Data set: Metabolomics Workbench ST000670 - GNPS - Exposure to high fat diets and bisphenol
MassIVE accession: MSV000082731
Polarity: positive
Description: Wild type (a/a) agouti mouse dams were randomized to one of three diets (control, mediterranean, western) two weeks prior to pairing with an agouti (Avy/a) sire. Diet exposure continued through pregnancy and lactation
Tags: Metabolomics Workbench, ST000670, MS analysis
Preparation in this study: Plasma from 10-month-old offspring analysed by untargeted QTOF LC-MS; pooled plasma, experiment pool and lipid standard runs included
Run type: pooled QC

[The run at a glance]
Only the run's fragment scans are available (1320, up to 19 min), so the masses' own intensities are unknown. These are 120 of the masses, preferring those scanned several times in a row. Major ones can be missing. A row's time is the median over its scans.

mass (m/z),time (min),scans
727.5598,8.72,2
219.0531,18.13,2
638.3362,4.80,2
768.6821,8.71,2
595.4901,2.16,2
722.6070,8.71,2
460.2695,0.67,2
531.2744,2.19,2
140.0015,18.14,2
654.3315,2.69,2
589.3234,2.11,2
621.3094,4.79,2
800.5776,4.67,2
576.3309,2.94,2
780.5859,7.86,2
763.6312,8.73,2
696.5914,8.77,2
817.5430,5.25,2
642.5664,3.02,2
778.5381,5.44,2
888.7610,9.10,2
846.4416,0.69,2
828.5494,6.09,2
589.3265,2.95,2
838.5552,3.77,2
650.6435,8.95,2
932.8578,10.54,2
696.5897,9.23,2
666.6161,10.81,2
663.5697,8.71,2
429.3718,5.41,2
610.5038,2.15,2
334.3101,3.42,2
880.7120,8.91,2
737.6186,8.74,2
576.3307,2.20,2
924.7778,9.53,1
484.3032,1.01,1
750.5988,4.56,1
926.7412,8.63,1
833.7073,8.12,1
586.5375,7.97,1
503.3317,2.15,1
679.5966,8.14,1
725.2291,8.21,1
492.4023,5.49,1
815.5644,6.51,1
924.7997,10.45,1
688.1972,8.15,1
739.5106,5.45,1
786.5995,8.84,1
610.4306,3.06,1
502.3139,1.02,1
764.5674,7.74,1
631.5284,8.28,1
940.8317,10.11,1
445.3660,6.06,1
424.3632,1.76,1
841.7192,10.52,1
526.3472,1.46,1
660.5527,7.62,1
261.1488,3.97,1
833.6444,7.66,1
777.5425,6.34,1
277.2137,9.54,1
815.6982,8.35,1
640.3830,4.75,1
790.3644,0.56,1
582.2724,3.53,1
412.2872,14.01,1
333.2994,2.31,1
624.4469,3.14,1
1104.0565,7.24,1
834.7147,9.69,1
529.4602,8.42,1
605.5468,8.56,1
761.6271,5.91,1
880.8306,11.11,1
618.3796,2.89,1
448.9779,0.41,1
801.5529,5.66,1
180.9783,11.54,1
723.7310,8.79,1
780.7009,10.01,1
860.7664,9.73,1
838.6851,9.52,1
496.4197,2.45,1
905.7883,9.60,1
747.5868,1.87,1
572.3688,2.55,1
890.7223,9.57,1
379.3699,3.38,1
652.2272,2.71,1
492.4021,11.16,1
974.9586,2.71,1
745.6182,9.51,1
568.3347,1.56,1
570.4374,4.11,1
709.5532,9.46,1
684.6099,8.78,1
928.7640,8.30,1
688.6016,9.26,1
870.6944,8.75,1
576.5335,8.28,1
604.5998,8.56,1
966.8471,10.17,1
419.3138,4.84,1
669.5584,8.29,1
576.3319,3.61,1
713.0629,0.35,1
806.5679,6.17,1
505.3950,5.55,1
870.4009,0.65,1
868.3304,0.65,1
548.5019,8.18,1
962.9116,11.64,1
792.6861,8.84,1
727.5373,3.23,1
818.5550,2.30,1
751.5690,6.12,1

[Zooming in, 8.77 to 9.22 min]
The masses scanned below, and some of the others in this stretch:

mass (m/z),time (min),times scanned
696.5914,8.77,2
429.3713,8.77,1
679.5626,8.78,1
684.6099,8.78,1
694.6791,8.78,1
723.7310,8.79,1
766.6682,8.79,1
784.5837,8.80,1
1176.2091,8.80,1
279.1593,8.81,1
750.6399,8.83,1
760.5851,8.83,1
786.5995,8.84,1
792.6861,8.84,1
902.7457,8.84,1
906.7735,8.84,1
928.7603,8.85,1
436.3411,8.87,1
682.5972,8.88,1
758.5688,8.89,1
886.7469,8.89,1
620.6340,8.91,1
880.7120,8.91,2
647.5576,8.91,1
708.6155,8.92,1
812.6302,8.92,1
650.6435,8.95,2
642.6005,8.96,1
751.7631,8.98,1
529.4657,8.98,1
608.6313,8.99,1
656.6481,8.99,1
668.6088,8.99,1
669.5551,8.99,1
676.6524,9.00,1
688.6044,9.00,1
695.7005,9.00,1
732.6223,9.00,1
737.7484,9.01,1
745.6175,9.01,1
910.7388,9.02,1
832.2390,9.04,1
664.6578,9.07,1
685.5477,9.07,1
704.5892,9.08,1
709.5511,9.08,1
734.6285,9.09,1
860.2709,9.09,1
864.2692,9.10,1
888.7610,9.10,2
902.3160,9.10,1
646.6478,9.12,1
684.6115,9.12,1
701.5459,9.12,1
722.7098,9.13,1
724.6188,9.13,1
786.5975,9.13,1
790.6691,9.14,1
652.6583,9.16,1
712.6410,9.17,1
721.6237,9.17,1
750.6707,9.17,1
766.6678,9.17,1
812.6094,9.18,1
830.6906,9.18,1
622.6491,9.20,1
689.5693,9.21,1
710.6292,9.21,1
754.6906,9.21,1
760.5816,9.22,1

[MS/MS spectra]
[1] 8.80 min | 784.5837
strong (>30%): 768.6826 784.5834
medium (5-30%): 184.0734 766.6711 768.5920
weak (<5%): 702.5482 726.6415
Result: Composition C44H83NO8P+; not identified further.

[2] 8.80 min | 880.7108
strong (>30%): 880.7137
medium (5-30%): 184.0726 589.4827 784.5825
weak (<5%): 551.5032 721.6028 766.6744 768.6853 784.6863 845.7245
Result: Level 3: PC O-44:4 | C52H98NO7P | [M+H]+. Only the total of carbons and double bonds is known.
Annotated peaks:
- 184.0726: C5H15NO4P+
- 551.5032: C35H67O4+
- 768.6853: C50H90NO4+
- 880.7137: C52H99NO7P+ precursor

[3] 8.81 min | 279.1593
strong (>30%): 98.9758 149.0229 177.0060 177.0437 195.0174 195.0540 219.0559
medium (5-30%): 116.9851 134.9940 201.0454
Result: C16H23O4+; most likely C16H22O4 as [M+H]+. No structure assigned. Much of the strong signal is not assigned to this ion.

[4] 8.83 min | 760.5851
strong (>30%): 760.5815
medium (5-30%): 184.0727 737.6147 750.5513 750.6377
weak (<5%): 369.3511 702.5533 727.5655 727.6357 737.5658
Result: Level 3: PC 34:1 | C42H82NO8P | [M+H]+.
Annotated peaks:
- 184.0727: C5H15NO4P+
- 369.3511: C27H45+
- 760.5815: C42H83NO8P+ precursor

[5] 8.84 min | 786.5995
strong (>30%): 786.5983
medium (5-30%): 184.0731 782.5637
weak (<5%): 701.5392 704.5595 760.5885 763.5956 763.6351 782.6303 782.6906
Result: Fragments are those of a phosphatidylcholine. Mass fits PC 36:2, C44H84NO8P, as [M+H]+. Only the total of carbons and double bonds is known.
Annotated peaks:
- 184.0731: C5H15NO4P+
- 760.5885: C42H83NO8P+ (loss of C2H2)
- 786.5983: C44H85NO8P+ precursor

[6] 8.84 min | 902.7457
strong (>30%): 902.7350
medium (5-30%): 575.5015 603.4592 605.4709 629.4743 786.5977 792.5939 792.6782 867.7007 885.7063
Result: Tentative composition C55H100NO8+. This scan alone may not settle the call.

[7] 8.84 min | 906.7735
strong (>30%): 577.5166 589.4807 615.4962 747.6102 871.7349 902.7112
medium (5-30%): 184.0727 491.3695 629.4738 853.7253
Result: Composition C55H104NO8+; not identified further. Estimated probability 0.99. Class: Glycerolipids.
Annotated peaks:
- 491.3695: C37H47+
- 577.5166: C37H69O4+
- 589.4807: C37H65O5+
- 747.6102: C46H83O7+
- 853.7253: C55H97O6+ (loss of 2 H2O + NH3)
- 871.7349: C55H99O7+ (loss of H2O + NH3)

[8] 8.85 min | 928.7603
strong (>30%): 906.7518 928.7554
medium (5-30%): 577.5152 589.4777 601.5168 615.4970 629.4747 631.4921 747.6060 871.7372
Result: Composition C55H103NNaO8+; not identified further. Another ion of the same compound would help confirm this. Estimated probability 0.94.
Annotated peaks:
- 577.5152: C35H70NaO4+
- 589.4777: C35H66NaO5+
- 629.4747: C37H66NaO6+
- 747.6060: C45H81NO7+•
- 928.7554: C55H103NNaO8+ precursor

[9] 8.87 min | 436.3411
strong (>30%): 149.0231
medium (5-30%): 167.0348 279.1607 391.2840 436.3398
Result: C26H46NO4+; most likely C26H42O4 as [M+NH4]+. No structure assigned. Estimated probability 0.88. Class: Benzene and substituted derivatives. This scan alone may not settle the call.
Annotated peaks:
- 149.0231: C8H5O3+
- 167.0348: C8H7O4+
- 279.1607: C16H23O4+
- 391.2840: C24H39O4+ (loss of C2H7N)
- 436.3398: C26H46NO4+ precursor

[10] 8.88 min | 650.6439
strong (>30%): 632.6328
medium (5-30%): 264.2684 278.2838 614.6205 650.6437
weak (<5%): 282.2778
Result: Composition C42H84NO3+; not identified further. Estimated probability 1.00. Class: Sphingolipids.
Annotated peaks:
- 264.2684: C18H34N+
- 278.2838: C19H36N+
- 614.6205: C42H80NO+ (loss of 2 H2O)
- 632.6328: C42H82NO2+ (loss of H2O)
- 650.6437: C42H84NO3+ precursor

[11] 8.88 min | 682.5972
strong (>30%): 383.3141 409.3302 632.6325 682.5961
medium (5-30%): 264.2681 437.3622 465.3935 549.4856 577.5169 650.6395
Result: Composition C41H80NO6+; not identified further. Estimated probability 0.96. Class: Glycerolipids. This scan alone may not settle the call.
Annotated peaks:
- 264.2681: C18H34N+
- 383.3141: C23H43O4+
- 409.3302: C25H45O4+
- 437.3622: C27H49O4+
- 465.3935: C29H53O4+
- 549.4856: C35H65O4+
- 577.5169: C37H69O4+
- 682.5961: C41H80NO6+ precursor

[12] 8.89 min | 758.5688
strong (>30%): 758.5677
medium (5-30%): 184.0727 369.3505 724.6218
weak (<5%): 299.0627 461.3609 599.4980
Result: Fragments are those of a phosphatidylcholine. Mass fits PC 34:2, C42H80NO8P, as [M+H]+.
Annotated peaks:
- 184.0727: C5H15NO4P+
- 369.3505: C27H45+
- 461.3609: C29H49O4+
- 758.5677: C42H81NO8P+ precursor

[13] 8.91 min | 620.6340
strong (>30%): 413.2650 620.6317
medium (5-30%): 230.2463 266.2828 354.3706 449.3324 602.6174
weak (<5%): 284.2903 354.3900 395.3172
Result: Tentative composition C41H82NO2+. This scan alone may not settle the call.

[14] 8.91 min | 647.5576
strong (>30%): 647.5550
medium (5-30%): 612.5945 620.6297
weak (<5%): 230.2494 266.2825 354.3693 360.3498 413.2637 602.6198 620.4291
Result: Composition C39H76NaO5+; not identified further. This scan alone may not settle the call.

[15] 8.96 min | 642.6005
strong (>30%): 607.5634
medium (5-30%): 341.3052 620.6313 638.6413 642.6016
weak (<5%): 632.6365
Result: diacylglycerol; DG 18:0_18:0; C39H76O5; [M+NH4]+. The spectrum gives chain length, not branching or attachment site.
Annotated peaks:
- 341.3052: C21H41O3+
- 607.5634: C39H75O4+ (loss of H2O + NH3)
- 642.6016: C39H80NO5+ precursor

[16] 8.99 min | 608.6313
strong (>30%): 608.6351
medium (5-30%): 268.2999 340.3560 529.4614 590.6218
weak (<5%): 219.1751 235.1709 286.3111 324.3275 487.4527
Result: C40H82NO2+; most likely C40H81NO2 as [M+H]+. No structure assigned. Estimated probability 0.97. Class: Fatty Acyls.
Annotated peaks:
- 268.2999: C18H38N+
- 286.3111: C18H40NO+
- 324.3275: C21H42NO+
- 340.3560: C22H46NO+
- 590.6218: C40H80NO+ (loss of H2O)
- 608.6351: C40H82NO2+ precursor

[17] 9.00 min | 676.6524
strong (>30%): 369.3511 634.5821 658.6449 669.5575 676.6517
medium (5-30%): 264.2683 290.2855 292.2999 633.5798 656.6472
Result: Mass differences fit H2O to 658.6449, HF to 656.6472. No confident formula. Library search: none.

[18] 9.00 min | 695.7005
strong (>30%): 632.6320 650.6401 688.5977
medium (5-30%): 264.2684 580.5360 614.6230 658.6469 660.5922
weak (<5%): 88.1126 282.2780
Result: Tentative composition C44H91N2O3+. Estimated probability 0.69.
Annotated peaks:
- 264.2684: C18H34N+
- 282.2780: C18H36NO+
- 614.6230: C42H80NO+
- 632.6320: C42H82NO2+

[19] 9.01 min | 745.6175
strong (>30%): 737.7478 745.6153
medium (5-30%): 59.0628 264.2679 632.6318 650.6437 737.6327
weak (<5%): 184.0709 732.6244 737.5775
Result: Tentative composition C42H86N2O6P+. Much of the strong signal is not assigned to this ion.

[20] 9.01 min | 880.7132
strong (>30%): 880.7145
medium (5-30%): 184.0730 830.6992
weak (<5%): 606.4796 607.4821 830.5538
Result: Level 3: PC O-44:4 | C52H98NO7P | [M+H]+.
Annotated peaks:
- 184.0730: C5H15NO4P+
- 830.6992: C48H97NO7P+ (loss of C4H2)
- 880.7145: C52H99NO7P+ precursor

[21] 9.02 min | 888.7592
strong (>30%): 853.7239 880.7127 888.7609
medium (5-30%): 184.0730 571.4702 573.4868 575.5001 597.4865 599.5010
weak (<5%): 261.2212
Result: Tentative composition C55H102NO7+.
Annotated peaks:
- 571.4702: C37H63O4+
- 573.4868: C37H65O4+
- 599.5010: C39H67O4+
- 853.7239: C55H97O6+ (loss of H2O + NH3)
- 888.7609: C55H102NO7+ precursor

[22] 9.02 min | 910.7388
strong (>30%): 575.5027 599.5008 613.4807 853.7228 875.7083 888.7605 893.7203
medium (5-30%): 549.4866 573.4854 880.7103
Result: Tentative composition C55H101NNaO7+. Another ion of the same compound would help confirm this. Estimated probability 0.66.
Annotated peaks:
- 853.7228: C53H98NaO6+ (loss of C2H3NO)
- 880.7103: C54H97NaO7+•
- 893.7203: C55H98NaO7+ (loss of NH3)

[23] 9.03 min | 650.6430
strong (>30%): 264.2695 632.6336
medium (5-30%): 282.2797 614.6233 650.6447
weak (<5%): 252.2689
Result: Lipid: Cer 18:1;O2/24:0 (C42H83NO3, [M+H]+). Double-bond positions are not determined.
Annotated peaks:
- 264.2695: C18H34N+
- 282.2797: C18H36NO+
- 614.6233: C42H80NO+ (loss of 2 H2O)
- 632.6336: C42H82NO2+ (loss of H2O)
- 650.6447: C42H84NO3+ precursor

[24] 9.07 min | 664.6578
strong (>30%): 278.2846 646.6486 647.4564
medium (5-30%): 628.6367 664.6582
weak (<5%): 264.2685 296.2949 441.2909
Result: C43H86NO3+; most likely C43H85NO3 as [M+H]+. No structure assigned. Estimated probability 0.99. Class: Sphingolipids.
Annotated peaks:
- 278.2846: C19H36N+
- 296.2949: C19H38NO+
- 628.6367: C43H82NO+ (loss of 2 H2O)
- 646.6486: C43H84NO2+ (loss of H2O)
- 664.6582: C43H86NO3+ precursor

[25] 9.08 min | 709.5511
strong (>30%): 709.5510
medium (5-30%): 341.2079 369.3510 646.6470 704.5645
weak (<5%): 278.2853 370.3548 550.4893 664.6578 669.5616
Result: Composition C47H74NaO3+; not identified further. Another ion of the same compound would help confirm this.

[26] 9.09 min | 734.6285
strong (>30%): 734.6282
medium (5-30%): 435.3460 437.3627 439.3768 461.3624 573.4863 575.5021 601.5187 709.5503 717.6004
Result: Lipid: TG 42:3 (C45H80O6, [M+NH4]+). Sum composition; the individual chains are not resolved.
Annotated peaks:
- 435.3460: C27H47O4+
- 437.3627: C27H49O4+
- 439.3768: C27H51O4+
- 461.3624: C29H49O4+
- 573.4863: C37H65O4+
- 575.5021: C37H67O4+
- 601.5187: C39H69O4+
- 717.6004: C45H81O6+ (loss of NH3)
- 734.6282: C45H84NO6+ precursor

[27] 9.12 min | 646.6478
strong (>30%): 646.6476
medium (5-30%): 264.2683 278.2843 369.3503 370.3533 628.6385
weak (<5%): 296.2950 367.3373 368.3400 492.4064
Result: Comes out with scan 24, and together they fit one molecule, C43H85NO3, as [M+H]+ there and [M+H-H2O]+ here. That would make the ion C43H84NO2+.

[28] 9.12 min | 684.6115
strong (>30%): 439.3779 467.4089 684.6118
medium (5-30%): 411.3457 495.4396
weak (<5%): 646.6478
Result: triacylglycerol; TG 38:0; C41H78O6; [M+NH4]+. Only the total of carbons and double bonds is known.
Annotated peaks:
- 411.3457: C25H47O4+
- 439.3779: C27H51O4+
- 467.4089: C29H55O4+
- 495.4396: C31H59O4+
- 684.6118: C41H82NO6+ precursor

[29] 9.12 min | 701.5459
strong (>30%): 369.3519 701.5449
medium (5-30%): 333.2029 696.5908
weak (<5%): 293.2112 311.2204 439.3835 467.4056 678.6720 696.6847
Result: C45H74NaO4+; most likely C45H74O4 as [M+Na]+. No structure assigned. Estimated probability 0.83. Class: Steroids and steroid derivatives. Another ion of the same compound would help confirm this.
Annotated peaks:
- 293.2112: C18H29O3+
- 333.2029: C18H30NaO4+
- 467.4056: C27H56NaO4+
- 701.5449: C45H74NaO4+ precursor

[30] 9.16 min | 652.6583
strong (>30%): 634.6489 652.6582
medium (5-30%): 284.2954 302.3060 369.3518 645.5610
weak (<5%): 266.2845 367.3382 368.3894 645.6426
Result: C42H86NO3+; most likely C42H85NO3 as [M+H]+. No structure assigned. Estimated probability 0.99. Class: Sphingolipids.
Annotated peaks:
- 266.2845: C18H36N+
- 284.2954: C18H38NO+
- 302.3060: C18H40NO2+
- 368.3894: C24H50NO+
- 634.6489: C42H84NO2+ (loss of H2O)
- 652.6582: C42H86NO3+ precursor

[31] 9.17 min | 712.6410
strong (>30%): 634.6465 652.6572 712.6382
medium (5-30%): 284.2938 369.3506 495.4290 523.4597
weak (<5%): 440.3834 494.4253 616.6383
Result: Formula candidates: C43H86NO6+, score 0.49. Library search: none.

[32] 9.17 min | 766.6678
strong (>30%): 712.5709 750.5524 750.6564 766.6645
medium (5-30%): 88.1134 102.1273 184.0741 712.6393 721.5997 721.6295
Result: Mass differences fit 3 H2O to 712.6393. Small ions: 102.1273 C6H16N+. No confident formula. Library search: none.

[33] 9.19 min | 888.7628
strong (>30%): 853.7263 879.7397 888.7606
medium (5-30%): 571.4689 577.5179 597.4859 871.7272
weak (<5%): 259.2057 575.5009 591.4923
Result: C55H102NO7+; most likely C55H98O7 as [M+NH4]+. No structure assigned. Estimated probability 0.95. Class: Glycerolipids.
Annotated peaks:
- 575.5009: C37H67O4+
- 577.5179: C37H69O4+
- 853.7263: C55H97O6+ (loss of H2O + NH3)
- 888.7606: C55H102NO7+ precursor

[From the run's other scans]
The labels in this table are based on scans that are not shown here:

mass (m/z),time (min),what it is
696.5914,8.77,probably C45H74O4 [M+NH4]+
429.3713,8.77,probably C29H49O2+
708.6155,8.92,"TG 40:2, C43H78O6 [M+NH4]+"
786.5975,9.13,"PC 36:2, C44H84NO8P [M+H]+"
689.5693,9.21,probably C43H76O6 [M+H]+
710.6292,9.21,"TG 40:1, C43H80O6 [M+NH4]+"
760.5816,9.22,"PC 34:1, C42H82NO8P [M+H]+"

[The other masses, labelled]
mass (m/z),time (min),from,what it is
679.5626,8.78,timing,probably [M+H]+ of the molecule that gives 696.5914 (C45H74O4)
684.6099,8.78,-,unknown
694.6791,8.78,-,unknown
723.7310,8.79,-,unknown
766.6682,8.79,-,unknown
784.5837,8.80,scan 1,probably C44H83NO8P+
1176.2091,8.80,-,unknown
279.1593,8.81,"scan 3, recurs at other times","probably C16H22O4 [M+H]+ (the spectrum may be mixed) (perhaps background, or a peak's tail)"
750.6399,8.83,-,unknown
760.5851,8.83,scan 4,"PC 34:1, C42H82NO8P [M+H]+"
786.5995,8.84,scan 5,"PC 36:2, C44H84NO8P [M+H]+"
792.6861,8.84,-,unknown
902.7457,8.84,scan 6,tentatively C55H100NO8+
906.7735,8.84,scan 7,C55H104NO8+
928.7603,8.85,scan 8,probably C55H103NNaO8+
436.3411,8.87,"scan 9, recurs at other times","probably C26H42O4 [M+NH4]+ (perhaps background, or a peak's tail)"
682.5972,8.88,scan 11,probably C41H80NO6+
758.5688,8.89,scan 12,"PC 34:2, C42H80NO8P [M+H]+"
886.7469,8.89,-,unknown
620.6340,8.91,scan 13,tentatively C41H82NO2+
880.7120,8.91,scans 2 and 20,"PC O-44:4, C52H98NO7P [M+H]+"
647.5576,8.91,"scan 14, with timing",probably [M+Na]+ of the molecule that gives 642.6005 (DG 18:0_18:0)
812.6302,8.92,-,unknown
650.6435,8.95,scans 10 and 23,"Cer 18:1;O2/24:0, C42H83NO3 [M+H]+"
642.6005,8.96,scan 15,"DG 18:0_18:0, C39H76O5 [M+NH4]+"
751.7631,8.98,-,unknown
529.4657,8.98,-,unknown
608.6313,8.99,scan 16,probably C40H81NO2 [M+H]+
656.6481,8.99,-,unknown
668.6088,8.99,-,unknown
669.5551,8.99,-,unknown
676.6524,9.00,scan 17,unknown
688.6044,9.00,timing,probably [M+K]+ of the molecule that gives 650.6435 (Cer 18:1;O2/24:0)
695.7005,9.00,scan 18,tentatively C44H91N2O3+
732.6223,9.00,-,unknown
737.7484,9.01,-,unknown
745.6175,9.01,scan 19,tentatively C42H86N2O6P+ (the spectrum may be mixed)
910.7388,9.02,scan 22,tentatively C55H101NNaO7+
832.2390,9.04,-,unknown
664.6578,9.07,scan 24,probably C43H85NO3 [M+H]+
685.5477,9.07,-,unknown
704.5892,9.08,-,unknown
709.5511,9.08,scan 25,probably C47H74NaO3+
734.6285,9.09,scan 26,"TG 42:3, C45H80O6 [M+NH4]+"
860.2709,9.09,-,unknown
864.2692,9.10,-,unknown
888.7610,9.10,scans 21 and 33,probably C55H98O7 [M+NH4]+
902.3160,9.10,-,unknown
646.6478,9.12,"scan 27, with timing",probably [M+H-H2O]+ of the molecule that gives 664.6578 (C43H85NO3)
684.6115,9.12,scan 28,"TG 38:0, C41H78O6 [M+NH4]+"
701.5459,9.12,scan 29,probably C45H74O4 [M+Na]+
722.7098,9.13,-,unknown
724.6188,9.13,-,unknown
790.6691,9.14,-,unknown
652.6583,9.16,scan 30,probably C42H85NO3 [M+H]+
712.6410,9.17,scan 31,unknown
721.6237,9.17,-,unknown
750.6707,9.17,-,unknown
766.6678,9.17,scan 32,unknown
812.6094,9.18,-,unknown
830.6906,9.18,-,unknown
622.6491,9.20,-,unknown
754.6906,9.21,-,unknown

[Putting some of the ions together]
- At 8.77 min, 2 masses probably come from one molecule, C45H74O4: 696.5914 [M+NH4]+ and 679.5626 [M+H]+.
- At 8.95 min, 2 masses probably come from one molecule, Cer 18:1;O2/24:0 (C42H83NO3): 650.6435 [M+H]+ and 688.6044 [M+K]+.
- At 8.96 min, 2 masses probably come from one molecule, DG 18:0_18:0 (C39H76O5): 642.6005 [M+NH4]+ and 647.5576 [M+Na]+.
- At 9.07 min, 2 masses probably come from one molecule, C43H85NO3: 664.6578 [M+H]+ and 646.6478 [M+H-H2O]+.